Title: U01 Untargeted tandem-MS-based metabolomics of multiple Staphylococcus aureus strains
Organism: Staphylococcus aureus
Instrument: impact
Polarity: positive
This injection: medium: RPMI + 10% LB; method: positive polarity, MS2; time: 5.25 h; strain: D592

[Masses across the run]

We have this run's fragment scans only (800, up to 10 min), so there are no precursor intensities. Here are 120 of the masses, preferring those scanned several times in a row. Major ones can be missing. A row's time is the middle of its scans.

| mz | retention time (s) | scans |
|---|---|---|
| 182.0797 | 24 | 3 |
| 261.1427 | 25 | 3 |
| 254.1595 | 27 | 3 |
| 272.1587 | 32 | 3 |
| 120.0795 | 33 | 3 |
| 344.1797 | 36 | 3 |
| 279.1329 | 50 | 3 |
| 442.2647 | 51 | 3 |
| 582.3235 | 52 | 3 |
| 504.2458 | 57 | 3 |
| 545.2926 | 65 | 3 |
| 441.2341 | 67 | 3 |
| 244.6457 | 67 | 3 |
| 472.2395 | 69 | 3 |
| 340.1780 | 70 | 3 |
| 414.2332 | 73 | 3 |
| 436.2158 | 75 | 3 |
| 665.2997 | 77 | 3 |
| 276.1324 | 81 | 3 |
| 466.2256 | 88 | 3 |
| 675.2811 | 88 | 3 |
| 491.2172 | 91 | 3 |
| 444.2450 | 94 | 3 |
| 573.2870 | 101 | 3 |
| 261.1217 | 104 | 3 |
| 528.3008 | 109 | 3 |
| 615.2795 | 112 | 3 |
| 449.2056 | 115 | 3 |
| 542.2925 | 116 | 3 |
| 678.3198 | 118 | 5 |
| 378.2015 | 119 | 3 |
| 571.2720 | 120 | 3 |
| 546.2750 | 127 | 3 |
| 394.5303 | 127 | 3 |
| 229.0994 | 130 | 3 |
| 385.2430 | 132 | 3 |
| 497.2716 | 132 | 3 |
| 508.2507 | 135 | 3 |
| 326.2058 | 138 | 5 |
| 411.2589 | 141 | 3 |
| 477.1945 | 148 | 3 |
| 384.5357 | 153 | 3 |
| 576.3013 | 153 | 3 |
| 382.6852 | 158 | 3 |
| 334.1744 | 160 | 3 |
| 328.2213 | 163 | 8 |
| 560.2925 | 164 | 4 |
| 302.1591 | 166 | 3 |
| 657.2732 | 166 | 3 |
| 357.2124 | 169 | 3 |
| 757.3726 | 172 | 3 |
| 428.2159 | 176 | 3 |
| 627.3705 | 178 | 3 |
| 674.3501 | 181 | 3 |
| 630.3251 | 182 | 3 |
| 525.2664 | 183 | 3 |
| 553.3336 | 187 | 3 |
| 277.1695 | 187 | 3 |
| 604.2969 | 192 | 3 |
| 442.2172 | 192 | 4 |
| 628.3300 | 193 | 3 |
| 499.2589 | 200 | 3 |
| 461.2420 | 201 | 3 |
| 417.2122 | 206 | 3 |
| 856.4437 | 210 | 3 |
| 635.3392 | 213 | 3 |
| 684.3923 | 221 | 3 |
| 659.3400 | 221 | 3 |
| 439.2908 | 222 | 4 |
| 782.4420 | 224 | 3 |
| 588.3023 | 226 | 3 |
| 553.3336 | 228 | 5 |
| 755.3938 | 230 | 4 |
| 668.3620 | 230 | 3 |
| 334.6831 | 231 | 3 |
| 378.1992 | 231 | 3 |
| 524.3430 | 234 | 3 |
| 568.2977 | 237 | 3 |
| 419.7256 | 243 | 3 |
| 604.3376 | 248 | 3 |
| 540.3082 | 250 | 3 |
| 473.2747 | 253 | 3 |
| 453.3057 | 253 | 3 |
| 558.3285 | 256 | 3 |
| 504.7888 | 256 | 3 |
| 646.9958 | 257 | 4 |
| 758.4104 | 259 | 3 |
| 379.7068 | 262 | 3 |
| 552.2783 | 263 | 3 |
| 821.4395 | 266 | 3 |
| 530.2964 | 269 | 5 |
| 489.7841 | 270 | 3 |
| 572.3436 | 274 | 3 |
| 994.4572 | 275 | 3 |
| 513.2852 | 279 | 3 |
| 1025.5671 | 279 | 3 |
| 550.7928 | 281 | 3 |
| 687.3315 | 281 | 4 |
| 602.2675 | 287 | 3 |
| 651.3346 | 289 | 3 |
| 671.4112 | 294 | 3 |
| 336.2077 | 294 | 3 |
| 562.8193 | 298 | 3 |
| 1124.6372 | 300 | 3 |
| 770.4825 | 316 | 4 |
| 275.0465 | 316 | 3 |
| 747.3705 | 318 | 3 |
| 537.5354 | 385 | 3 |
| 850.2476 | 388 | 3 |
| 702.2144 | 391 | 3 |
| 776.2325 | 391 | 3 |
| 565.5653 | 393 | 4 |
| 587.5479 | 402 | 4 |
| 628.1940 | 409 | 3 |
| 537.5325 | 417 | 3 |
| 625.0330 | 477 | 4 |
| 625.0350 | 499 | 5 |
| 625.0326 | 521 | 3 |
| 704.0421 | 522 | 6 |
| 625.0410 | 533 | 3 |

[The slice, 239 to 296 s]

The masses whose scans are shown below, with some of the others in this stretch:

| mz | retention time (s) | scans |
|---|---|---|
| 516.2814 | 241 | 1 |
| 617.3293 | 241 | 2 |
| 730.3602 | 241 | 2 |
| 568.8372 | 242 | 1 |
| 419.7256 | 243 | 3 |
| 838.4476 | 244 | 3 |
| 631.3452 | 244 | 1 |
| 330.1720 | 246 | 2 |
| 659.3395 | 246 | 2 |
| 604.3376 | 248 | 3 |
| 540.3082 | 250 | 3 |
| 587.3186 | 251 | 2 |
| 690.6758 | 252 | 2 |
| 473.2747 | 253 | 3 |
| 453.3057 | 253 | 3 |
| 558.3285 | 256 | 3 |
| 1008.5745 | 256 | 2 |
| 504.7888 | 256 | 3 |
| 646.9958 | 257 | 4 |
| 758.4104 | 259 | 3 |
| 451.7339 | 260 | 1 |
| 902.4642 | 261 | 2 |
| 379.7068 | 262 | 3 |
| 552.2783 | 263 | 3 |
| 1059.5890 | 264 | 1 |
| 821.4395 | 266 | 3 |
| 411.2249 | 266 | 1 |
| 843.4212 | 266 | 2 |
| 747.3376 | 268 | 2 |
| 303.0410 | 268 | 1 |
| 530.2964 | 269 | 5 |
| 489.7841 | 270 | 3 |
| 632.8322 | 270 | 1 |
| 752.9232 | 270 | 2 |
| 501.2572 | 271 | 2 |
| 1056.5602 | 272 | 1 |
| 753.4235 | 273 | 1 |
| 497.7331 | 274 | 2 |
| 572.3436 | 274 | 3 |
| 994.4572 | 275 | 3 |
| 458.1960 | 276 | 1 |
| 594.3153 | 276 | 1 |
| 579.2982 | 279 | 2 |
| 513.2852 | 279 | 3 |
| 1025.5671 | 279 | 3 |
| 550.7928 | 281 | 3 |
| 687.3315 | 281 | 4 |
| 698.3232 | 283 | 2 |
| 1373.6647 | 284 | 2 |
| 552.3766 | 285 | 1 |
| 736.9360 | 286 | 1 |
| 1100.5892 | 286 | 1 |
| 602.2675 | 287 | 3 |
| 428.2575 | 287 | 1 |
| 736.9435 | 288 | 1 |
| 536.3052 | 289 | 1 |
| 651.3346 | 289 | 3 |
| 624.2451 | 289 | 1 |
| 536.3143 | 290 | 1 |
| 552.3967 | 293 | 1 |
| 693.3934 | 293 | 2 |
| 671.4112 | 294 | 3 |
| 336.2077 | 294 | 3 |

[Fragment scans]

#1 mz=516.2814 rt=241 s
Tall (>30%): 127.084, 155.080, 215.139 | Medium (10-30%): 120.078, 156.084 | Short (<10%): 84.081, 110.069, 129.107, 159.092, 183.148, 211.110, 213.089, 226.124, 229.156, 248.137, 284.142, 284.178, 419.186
C26H38N5O6+; most likely C26H37N5O6 as [M+H]+. No structure assigned. Estimated probability 0.91. Class: Polypeptides. A better scan would help confirm this.
Fragment ions: 284.178: C10H26N3O6+; 248.137: C13H18N3O2+; 215.139: C10H19N2O3+; 213.089: C14H13O2+; 211.110: C15H15O+; 183.148: C10H19N2O+; 159.092: C10H11N2+; 155.080: C7H11N2O2+; 84.081: C5H10N+
Candidates for C26H37N5O6 [M+H]+, with the chance of each: CC(C)C(NC(=O)C1CCCN1C(=O)C(Cc1ccccc1)NC(=O)C1CCCN1C(=O)CN)C(=O)O (in silico), p=0.18; something else, p=0.82

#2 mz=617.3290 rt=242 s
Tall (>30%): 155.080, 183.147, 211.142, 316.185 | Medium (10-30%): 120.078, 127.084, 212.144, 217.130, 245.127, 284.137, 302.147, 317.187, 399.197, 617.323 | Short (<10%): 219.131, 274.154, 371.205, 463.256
C30H45N6O8+; most likely C30H44N6O8 as [M+H]+. No structure assigned. Estimated probability 0.97. Class: Polypeptides.
Fragment ions: 617.323: precursor; 316.185: C14H26N3O5+; 284.137: C16H18N3O2+; 274.154: C15H20N3O2+; 245.127: C14H17N2O2+; 217.130: C8H17N4O3+; 211.142: C11H19N2O2+; 155.080: C7H11N2O2+
Candidates for C30H44N6O8 [M+H]+, with the chance of each: CC(C)CC(NC(=O)C1CCCN1C(=O)C(Cc1ccccc1)NC(=O)C1CCCN1C(=O)CN)C(=O)NC(CO)C(=O)O (in silico), p=0.08; CCC(C)C(NC(=O)C1CCCN1C(=O)C(Cc1ccccc1)NC(=O)C1CCCN1C(=O)CN)C(=O)NC(CO)C(=O)O (in silico), p=0.08; something else, p=0.84

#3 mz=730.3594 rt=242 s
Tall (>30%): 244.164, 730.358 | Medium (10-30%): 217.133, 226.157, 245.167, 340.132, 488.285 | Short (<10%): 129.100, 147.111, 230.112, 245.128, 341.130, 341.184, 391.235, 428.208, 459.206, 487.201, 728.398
C35H52N7O8S+; most likely C35H51N7O8S as [M+H]+. No structure assigned. Estimated probability 0.94.
Fragment ions: 730.358: precursor; 245.128: C14H17N2O2+; 244.164: C11H22N3O3+; 226.157: C16H20N+; 217.133: C13H17N2O+
Candidates for C35H51N7O8S [M+H]+, with the chance of each: CSCCC(NC(=O)C1CCC(=O)N1)C(=O)N1CCCC1C(=O)NC(Cc1ccccc1)C(=O)N1CCCC1C(=O)NC(CCCCN)C(=O)O (in silico), p=0.23; something else, p=0.77

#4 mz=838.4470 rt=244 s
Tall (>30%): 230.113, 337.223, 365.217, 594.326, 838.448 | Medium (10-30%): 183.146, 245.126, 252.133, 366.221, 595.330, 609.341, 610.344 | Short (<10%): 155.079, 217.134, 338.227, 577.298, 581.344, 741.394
[M+H]+ of C41H59N9O10; a weak lead is CCC(C)C(NC(=O)C1CCCN1C(=O)CNC(=O)C1CCCN1C(=O)C(Cc1ccccc1)NC(=O)C1CCCN1)C(=O)N1CCCC1C(=O)NC(CC(N)=O)C(=O)O or something close to it. Estimated probability 0.52.
Fragment ions: 838.448: precursor; 741.394: C36H53N8O9+; 252.133: C12H18N3O3+; 217.134: C13H17N2O+

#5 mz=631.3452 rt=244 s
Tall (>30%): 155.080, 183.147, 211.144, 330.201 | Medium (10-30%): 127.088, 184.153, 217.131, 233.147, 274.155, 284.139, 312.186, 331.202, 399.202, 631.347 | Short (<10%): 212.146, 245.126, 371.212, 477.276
C31H47N6O8+; most likely C31H46N6O8 as [M+H]+. No structure assigned. Estimated probability 0.95. Class: Polypeptides.
Fragment ions: 631.347: precursor; 371.212: C13H31N4O8+; 330.201: C15H28N3O5+; 312.186: C10H26N5O6+; 245.126: C14H17N2O2+; 217.131: C13H17N2O+; 211.144: C11H19N2O2+; 183.147: C10H19N2O+

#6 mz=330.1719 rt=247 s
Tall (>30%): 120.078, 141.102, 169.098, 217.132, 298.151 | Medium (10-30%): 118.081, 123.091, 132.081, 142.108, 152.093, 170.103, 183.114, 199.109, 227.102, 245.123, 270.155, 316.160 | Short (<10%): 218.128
Fragments with one fitting formula: 132.081 C9H10N+.

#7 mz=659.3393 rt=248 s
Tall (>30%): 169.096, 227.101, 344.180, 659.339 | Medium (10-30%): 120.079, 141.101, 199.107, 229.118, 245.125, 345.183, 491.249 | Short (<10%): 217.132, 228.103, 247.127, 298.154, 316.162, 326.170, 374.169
C32H47N6O9+; most likely C32H46N6O9 as [M+H]+. No structure assigned. Estimated probability 0.99.
Fragment ions: 659.339: precursor; 344.180: C15H26N3O6+; 326.170: C15H24N3O5+; 298.154: C17H20N3O2+; 217.132: C13H17N2O+; 199.107: C9H15N2O3+; 169.096: C8H13N2O2+; 141.101: C7H13N2O+; 120.079: C8H10N+
Candidates for C32H46N6O9 [M+H]+, with the chance of each: CC(N)C(=O)N1CCCC1C(=O)NC(Cc1ccccc1)C(=O)N1CCCC1C(=O)NC(CCC(=O)O)C(=O)NC(C(=O)O)C(C)C (in silico), p=0.22; something else, p=0.78

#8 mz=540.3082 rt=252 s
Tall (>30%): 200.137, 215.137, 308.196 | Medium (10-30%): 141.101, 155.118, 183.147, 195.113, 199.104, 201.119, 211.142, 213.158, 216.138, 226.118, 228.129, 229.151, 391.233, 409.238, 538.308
No confident match or formula.

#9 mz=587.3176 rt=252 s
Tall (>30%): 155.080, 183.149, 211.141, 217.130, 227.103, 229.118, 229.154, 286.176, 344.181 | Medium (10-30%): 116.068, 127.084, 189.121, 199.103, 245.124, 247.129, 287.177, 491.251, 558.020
C29H43N6O7+; most likely C29H42N6O7 as [M+H]+. No structure assigned. Estimated probability 0.92. Class: Polypeptides.
Fragment ions: 344.181: C15H26N3O6+; 286.176: C13H24N3O4+; 245.124: C9H17N4O4+; 229.154: C11H21N2O3+; 199.103: C4H15N4O5+; 189.121: C8H17N2O3+; 183.149: C10H19N2O+; 155.080: C7H11N2O2+
Candidates for C29H42N6O7 [M+H]+, with the chance of each: CC(C)CC(NC(=O)C1CCCN1C(=O)C(Cc1ccccc1)NC(=O)C1CCCN1C(=O)CN)C(=O)NCC(=O)O (in silico), p=0.09; CCC(C)C(NC(=O)C1CCCN1C(=O)C(Cc1ccccc1)NC(=O)C1CCCN1C(=O)CN)C(=O)NCC(=O)O (in silico), p=0.03; something else, p=0.88

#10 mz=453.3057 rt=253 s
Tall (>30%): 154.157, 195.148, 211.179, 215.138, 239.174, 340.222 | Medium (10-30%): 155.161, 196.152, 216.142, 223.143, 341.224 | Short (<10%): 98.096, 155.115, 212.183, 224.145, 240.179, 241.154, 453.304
C23H41N4O5+; most likely C23H40N4O5 as [M+H]+. No structure assigned. Estimated probability 0.76.
Fragment ions: 453.304: precursor; 340.222: C17H30N3O4+; 241.154: C12H21N2O3+; 239.174: C13H23N2O2+; 223.143: C12H19N2O2+; 215.138: C10H19N2O3+; 211.179: C12H23N2O+; 195.148: C11H19N2O+; 154.157: C10H20N+; 98.096: C6H12N+

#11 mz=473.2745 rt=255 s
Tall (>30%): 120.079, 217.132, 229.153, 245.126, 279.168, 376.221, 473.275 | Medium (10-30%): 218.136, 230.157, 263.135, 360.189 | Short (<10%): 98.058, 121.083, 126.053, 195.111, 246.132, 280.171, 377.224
C25H37N4O5+; most likely C25H36N4O5 as [M+H]+. No structure assigned. Estimated probability 1.00. Class: Polypeptides.
Fragment ions: 473.275: precursor; 376.221: C20H30N3O4+; 360.189: C19H26N3O4+; 279.168: C15H23N2O3+; 263.135: C9H19N4O5+; 245.126: C14H17N2O2+; 229.153: C11H21N2O3+; 217.132: C13H17N2O+; 195.111: C10H15N2O2+; 126.053: C6H8NO2+; 120.079: C8H10N+

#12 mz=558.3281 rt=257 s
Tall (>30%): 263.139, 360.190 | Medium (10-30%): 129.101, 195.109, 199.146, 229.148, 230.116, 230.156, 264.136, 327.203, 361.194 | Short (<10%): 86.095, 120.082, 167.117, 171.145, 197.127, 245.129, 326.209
Best ion formula, uncertain: C29H44N5O6+. Estimated probability 0.83.
Fragment ions: 360.190: C19H26N3O4+; 264.136: C18H18NO+; 263.139: C14H19N2O3+; 245.129: C14H17N2O2+; 230.116: C14H16NO2+; 199.146: C15H19+; 197.127: C10H17N2O2+; 195.109: C5H15N4O4+; 167.117: C9H15N2O+; 129.101: C6H13N2O+; 86.095: C5H12N+

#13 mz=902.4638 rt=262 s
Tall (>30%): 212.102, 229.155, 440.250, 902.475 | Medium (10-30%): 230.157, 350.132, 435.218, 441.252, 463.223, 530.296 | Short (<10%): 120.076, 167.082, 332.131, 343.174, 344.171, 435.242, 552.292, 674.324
Best ion formula, uncertain: C42H64N9O13+. Estimated probability 0.63.
Fragment ions: 229.155: C11H21N2O3+; 212.102: C9H14N3O3+; 167.082: C8H11N2O2+; 120.076: C3H10N3O2+

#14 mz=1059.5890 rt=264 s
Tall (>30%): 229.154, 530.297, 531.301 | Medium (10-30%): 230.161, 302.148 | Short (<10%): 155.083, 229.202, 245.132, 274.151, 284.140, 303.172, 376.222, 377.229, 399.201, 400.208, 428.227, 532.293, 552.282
Ion formula C54H79N10O12+; adduct and structure open. Estimated probability 0.98. Class: Polypeptides.
Fragment ions: 230.161: C9H20N5O2+; 229.154: C11H21N2O3+

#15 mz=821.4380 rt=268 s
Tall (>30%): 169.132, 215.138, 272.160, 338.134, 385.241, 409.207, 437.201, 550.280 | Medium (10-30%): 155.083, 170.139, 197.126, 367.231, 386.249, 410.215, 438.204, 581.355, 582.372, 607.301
C38H61N8O12+; most likely C38H60N8O12 as [M+H]+. No structure assigned. Estimated probability 0.93.
Fragment ions: 215.138: C10H19N2O3+; 170.139: C7H16N5+; 169.132: C9H17N2O+
Candidates for C38H60N8O12 [M+H]+, with the chance of each: CC(C)CC(NC(=O)C(NC(=O)C1CCCN1C(=O)C(CCC(=O)O)NC(=O)C1CCC(=O)N1)C(C)C)C(=O)NCC(=O)N1CCCC1C(=O)NC(C(=O)O)C(C)C (in silico), p=0.20; something else, p=0.80

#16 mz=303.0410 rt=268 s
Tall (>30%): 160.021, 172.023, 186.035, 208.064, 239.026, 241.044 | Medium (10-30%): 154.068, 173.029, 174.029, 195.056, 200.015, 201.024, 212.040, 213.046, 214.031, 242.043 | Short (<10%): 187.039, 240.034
C14H11N2O4S+; most likely C14H10N2O4S as [M+H]+. No structure assigned. Estimated probability 0.93.
Fragment ions: 242.043: C13H8NO4+; 241.044: C13H9N2OS+; 239.026: C13H7N2OS+; 214.031: C12H8NOS+; 213.046: C12H9N2S+; 200.015: C11H6NOS+; 186.035: C11H8NS+; 160.021: C9H6NS+

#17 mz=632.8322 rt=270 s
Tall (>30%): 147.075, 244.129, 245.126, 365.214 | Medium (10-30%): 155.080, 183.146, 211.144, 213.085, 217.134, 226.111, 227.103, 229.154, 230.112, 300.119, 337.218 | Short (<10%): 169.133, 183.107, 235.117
Fragments with one fitting formula: 147.075 C5H11N2O3+.

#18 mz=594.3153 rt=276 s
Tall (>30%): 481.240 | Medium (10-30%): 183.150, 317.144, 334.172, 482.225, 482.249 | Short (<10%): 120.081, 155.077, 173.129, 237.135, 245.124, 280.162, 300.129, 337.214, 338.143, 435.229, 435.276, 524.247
Fragments with one fitting formula: 120.081 C8H10N+.

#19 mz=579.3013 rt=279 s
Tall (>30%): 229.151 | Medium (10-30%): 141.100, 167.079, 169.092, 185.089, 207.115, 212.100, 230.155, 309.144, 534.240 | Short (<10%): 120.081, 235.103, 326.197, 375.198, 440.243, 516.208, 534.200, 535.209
Precursor loses C2H7N to 534.240. Fragments with one fitting formula: 120.081 C8H10N+.

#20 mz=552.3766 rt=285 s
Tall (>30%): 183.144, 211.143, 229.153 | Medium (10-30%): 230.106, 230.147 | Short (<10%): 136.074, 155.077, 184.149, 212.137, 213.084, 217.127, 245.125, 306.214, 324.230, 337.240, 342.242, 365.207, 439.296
C28H50N5O6+; most likely C28H49N5O6 as [M+H]+. No structure assigned. Estimated probability 0.94.
Fragment ions: 230.147: C10H20N3O3+; 229.153: C11H21N2O3+; 217.127: C8H17N4O3+; 212.137: C10H18N3O2+; 211.143: C11H19N2O2+; 136.074: C8H10NO+
Candidates for C28H49N5O6 [M+H]+, with the chance of each: CC(C)CC(N)C(=O)N1CCCC1C(=O)NC(CC(C)C)C(=O)N1CCCC1C(=O)NC(CC(C)C)C(=O)O, p=0.33; CCC(C)C(N)C(=O)N1CCCC1C(=O)NC(C(=O)N1CCCC1C(=O)NC(C(=O)O)C(C)CC)C(C)CC (in silico), p=0.10; something else, p=0.57

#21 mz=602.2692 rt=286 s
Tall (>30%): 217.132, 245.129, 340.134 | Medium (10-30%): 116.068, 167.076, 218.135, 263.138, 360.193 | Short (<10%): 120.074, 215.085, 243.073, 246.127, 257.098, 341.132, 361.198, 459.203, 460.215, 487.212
C29H40N5O7S+; most likely C29H39N5O7S as [M+H]+. No structure assigned. Estimated probability 0.96.
Fragment ions: 340.134: C20H22NO2S+; 263.138: C14H19N2O3+; 257.098: C16H17OS+; 217.132: C13H17N2O+
Candidates for C29H39N5O7S [M+H]+, with the chance of each: CSCCC(NC(=O)C1CCC(=O)N1)C(=O)N1CCCC1C(=O)NC(Cc1ccccc1)C(=O)N1CCCC1C(=O)O (in silico), p=0.22; something else, p=0.78

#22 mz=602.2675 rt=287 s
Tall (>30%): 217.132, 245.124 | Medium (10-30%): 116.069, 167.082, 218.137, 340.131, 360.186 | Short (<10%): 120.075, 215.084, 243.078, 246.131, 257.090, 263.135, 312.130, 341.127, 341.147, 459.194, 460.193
C29H40N5O7S+; most likely C29H39N5O7S as [M+H]+. No structure assigned. Estimated probability 0.96.
Fragment ions: 459.194: C24H31N2O5S+; 340.131: C15H22N3O4S+; 263.135: C9H19N4O5+; 245.124: C9H17N4O4+; 217.132: C13H17N2O+; 120.075: C3H10N3O2+
Candidates for C29H39N5O7S [M+H]+, with the chance of each: CSCCC(NC(=O)C1CCC(=O)N1)C(=O)N1CCCC1C(=O)NC(Cc1ccccc1)C(=O)N1CCCC1C(=O)O (in silico), p=0.22; something else, p=0.78

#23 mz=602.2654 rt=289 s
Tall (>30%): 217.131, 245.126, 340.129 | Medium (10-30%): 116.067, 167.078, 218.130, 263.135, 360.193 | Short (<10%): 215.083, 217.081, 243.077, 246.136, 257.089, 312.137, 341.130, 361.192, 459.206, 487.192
C29H40N5O7S+; most likely C29H39N5O7S as [M+H]+. No structure assigned. Estimated probability 0.97.
Fragment ions: 218.130: C9H20N3OS+
Candidates for C29H39N5O7S [M+H]+, with the chance of each: CSCCC(NC(=O)C1CCC(=O)N1)C(=O)N1CCCC1C(=O)NC(Cc1ccccc1)C(=O)N1CCCC1C(=O)O (in silico), p=0.22; something else, p=0.78

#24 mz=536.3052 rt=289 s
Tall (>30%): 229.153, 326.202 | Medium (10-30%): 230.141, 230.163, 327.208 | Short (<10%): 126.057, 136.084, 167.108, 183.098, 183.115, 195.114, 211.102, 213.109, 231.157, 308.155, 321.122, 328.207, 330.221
C26H42N5O7+; most likely C26H41N5O7 as [M+H]+. No structure assigned. Estimated probability 0.97. Class: Polypeptides.
Fragment ions: 326.202: C11H28N5O6+; 308.155: C10H22N5O6+; 230.163: C14H20N3+; 229.153: C11H21N2O3+; 211.102: C5H15N4O5+; 183.115: C14H15+; 183.098: C5H15N2O5+
Candidates for C26H41N5O7 [M+H]+, with the chance of each: CCC(C)C(NC(=O)C1CCCN1C(=O)C1CCCN1C(=O)C(NC(=O)C1CCC(=O)N1)C(C)C)C(=O)O (in silico), p=0.10; CC(C)CC(NC(=O)C1CCCN1C(=O)C1CCCN1C(=O)C(NC(=O)C1CCC(=O)N1)C(C)C)C(=O)O (in silico), p=0.06; something else, p=0.84

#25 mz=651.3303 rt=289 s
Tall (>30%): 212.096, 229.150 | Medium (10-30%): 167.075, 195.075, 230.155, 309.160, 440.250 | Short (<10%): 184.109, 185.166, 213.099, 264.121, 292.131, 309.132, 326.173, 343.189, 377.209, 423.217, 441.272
Ion formula C30H47N6O10+; adduct and structure open. A better scan would help confirm this.

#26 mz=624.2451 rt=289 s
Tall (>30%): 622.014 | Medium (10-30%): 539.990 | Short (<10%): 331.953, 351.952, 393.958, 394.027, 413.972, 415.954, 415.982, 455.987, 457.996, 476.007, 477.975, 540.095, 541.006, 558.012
Elutes with scan 21, and the two masses fit one molecule, C29H39N5O7S, as [M+H]+ there and [M+Na]+ here. So this ion is probably C29H39N5NaO7S+.

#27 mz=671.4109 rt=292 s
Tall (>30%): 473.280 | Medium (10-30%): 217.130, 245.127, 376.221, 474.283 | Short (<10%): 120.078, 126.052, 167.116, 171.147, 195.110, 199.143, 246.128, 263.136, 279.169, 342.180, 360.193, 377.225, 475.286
[M+H]+ of C35H54N6O7; a weak lead is CC(C)CC(NC(=O)C(Cc1ccccc1)NC(=O)C1CCCN1C(=O)C1CCCN1C(=O)C(NC(=O)C(N)C(C)C)C(C)C)C(=O)O or something close to it. Estimated probability 0.58. Class: Polypeptides.
Fragment ions: 376.221: C20H30N3O4+; 360.193: C24H26NO2+; 342.180: C19H24N3O3+; 279.169: C15H23N2O3+; 245.127: C14H17N2O2+

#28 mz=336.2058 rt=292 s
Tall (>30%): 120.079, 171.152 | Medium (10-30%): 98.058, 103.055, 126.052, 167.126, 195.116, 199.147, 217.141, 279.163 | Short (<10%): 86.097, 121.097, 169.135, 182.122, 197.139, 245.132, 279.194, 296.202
Fragments with one fitting formula: 103.055 C8H7+, 86.097 C5H12N+.

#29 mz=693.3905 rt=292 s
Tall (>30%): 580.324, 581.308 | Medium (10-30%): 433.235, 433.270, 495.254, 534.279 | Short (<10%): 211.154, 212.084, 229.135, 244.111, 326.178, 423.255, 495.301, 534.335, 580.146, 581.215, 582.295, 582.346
Elutes with scan 27, and together they fit one molecule, C35H54N6O7, as [M+H]+ there and [M+Na]+ here. [M+Na]+ of C35H54N6O7; a weak lead is CC(C)CC(NC(=O)C(Cc1ccccc1)NC(=O)C1CCCN1C(=O)C1CCCN1C(=O)C(NC(=O)C(N)C(C)C)C(C)C)C(=O)O or something close to it. This ion alone may not settle the call. Estimated probability 0.52.
Fragment ions: 229.135: C6H18N6NaO2+

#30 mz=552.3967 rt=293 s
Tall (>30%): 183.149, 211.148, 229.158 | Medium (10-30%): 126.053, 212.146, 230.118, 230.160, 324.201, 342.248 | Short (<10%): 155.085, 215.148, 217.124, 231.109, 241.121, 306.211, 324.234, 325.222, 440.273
Fragments with one fitting formula: 155.085 C12H11+.

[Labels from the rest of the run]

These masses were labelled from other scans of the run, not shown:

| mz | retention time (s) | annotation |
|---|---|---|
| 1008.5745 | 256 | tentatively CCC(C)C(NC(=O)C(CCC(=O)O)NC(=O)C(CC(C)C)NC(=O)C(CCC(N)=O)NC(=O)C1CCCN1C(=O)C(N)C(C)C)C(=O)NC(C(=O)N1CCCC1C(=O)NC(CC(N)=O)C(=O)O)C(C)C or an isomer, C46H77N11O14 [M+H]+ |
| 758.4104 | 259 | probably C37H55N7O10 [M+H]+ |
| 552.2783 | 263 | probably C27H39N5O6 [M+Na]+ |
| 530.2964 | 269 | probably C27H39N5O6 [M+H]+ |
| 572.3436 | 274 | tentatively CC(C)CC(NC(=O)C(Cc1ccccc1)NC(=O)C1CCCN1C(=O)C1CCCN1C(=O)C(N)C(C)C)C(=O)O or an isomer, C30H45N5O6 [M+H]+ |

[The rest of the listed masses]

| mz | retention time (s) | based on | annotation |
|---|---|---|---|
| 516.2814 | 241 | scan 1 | probably C26H37N5O6 [M+H]+ |
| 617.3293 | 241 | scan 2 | probably C30H44N6O8 [M+H]+ |
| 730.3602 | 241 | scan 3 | probably C35H51N7O8S [M+H]+ |
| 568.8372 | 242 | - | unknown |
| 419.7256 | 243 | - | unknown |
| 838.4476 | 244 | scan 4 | tentatively CCC(C)C(NC(=O)C1CCCN1C(=O)CNC(=O)C1CCCN1C(=O)C(Cc1ccccc1)NC(=O)C1CCCN1)C(=O)N1CCCC1C(=O)NC(CC(N)=O)C(=O)O or an isomer, C41H59N9O10 [M+H]+ |
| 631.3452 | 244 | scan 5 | probably C31H46N6O8 [M+H]+ |
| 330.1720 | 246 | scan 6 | unknown |
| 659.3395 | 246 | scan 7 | probably C32H46N6O9 [M+H]+ |
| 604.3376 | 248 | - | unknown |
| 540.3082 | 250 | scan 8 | unknown |
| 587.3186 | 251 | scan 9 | probably C29H42N6O7 [M+H]+ |
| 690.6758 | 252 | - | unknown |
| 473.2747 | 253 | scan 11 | probably C25H36N4O5 [M+H]+ |
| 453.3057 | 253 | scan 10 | probably C23H40N4O5 [M+H]+ |
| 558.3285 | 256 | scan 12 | tentatively C29H44N5O6+ |
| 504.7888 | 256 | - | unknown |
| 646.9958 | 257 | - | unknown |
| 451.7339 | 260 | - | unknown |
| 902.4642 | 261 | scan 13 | tentatively C42H64N9O13+ |
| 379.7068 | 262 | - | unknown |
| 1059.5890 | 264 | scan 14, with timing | probably [2M+H]+ of the molecule that gives 552.2783 (C27H39N5O6) |
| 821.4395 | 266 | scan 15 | probably C38H60N8O12 [M+H]+ |
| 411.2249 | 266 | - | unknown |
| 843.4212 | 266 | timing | probably [M+Na]+ of the molecule that gives 821.4395 (C38H60N8O12) |
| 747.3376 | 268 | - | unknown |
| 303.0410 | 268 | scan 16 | probably C14H10N2O4S [M+H]+ |
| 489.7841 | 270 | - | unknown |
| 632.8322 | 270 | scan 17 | unknown |
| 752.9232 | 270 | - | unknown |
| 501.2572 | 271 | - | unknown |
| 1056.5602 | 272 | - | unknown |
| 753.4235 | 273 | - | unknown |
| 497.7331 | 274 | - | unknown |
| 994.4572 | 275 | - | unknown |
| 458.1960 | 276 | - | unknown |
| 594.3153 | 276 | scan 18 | unknown |
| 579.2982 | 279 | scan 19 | unknown |
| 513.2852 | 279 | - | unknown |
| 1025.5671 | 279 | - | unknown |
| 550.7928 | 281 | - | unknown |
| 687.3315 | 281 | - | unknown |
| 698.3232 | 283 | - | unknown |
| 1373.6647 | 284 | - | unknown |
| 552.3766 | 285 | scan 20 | probably C28H49N5O6 [M+H]+ |
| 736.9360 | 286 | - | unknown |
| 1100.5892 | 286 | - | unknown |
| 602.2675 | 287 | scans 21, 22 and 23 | probably C29H39N5O7S [M+H]+ |
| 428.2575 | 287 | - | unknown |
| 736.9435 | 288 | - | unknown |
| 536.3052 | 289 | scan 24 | probably C26H41N5O7 [M+H]+ |
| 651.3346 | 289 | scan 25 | probably C30H47N6O10+ |
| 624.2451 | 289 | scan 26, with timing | probably [M+Na]+ of the molecule that gives 602.2675 (C29H39N5O7S) |
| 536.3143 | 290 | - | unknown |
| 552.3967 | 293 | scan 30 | unknown |
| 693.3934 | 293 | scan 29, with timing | probably [M+Na]+ of the molecule that gives 671.4112 (C35H54N6O7) |
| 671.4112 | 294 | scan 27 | tentatively CC(C)CC(NC(=O)C(Cc1ccccc1)NC(=O)C1CCCN1C(=O)C1CCCN1C(=O)C(NC(=O)C(N)C(C)C)C(C)C)C(=O)O or an isomer, C35H54N6O7 [M+H]+ |
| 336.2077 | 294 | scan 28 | unknown |

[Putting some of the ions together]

- At 263 s, 2 masses probably come from one molecule, C27H39N5O6: 552.2783 [M+Na]+ and 1059.5890 [2M+H]+.
- At 266 s, 2 masses probably come from one molecule, C38H60N8O12: 821.4395 [M+H]+ and 843.4212 [M+Na]+.
- At 287 s, 2 masses probably come from one molecule, C29H39N5O7S: 602.2675 [M+H]+ and 624.2451 [M+Na]+.
- At 294 s, 2 masses probably come from one molecule, tentatively CC(C)CC(NC(=O)C(Cc1ccccc1)NC(=O)C1CCCN1C(=O)C1CCCN1C(=O)C(NC(=O)C(N)C(C)C)C(C)C)C(=O)O or an isomer (C35H54N6O7): 671.4112 [M+H]+ and 693.3934 [M+Na]+.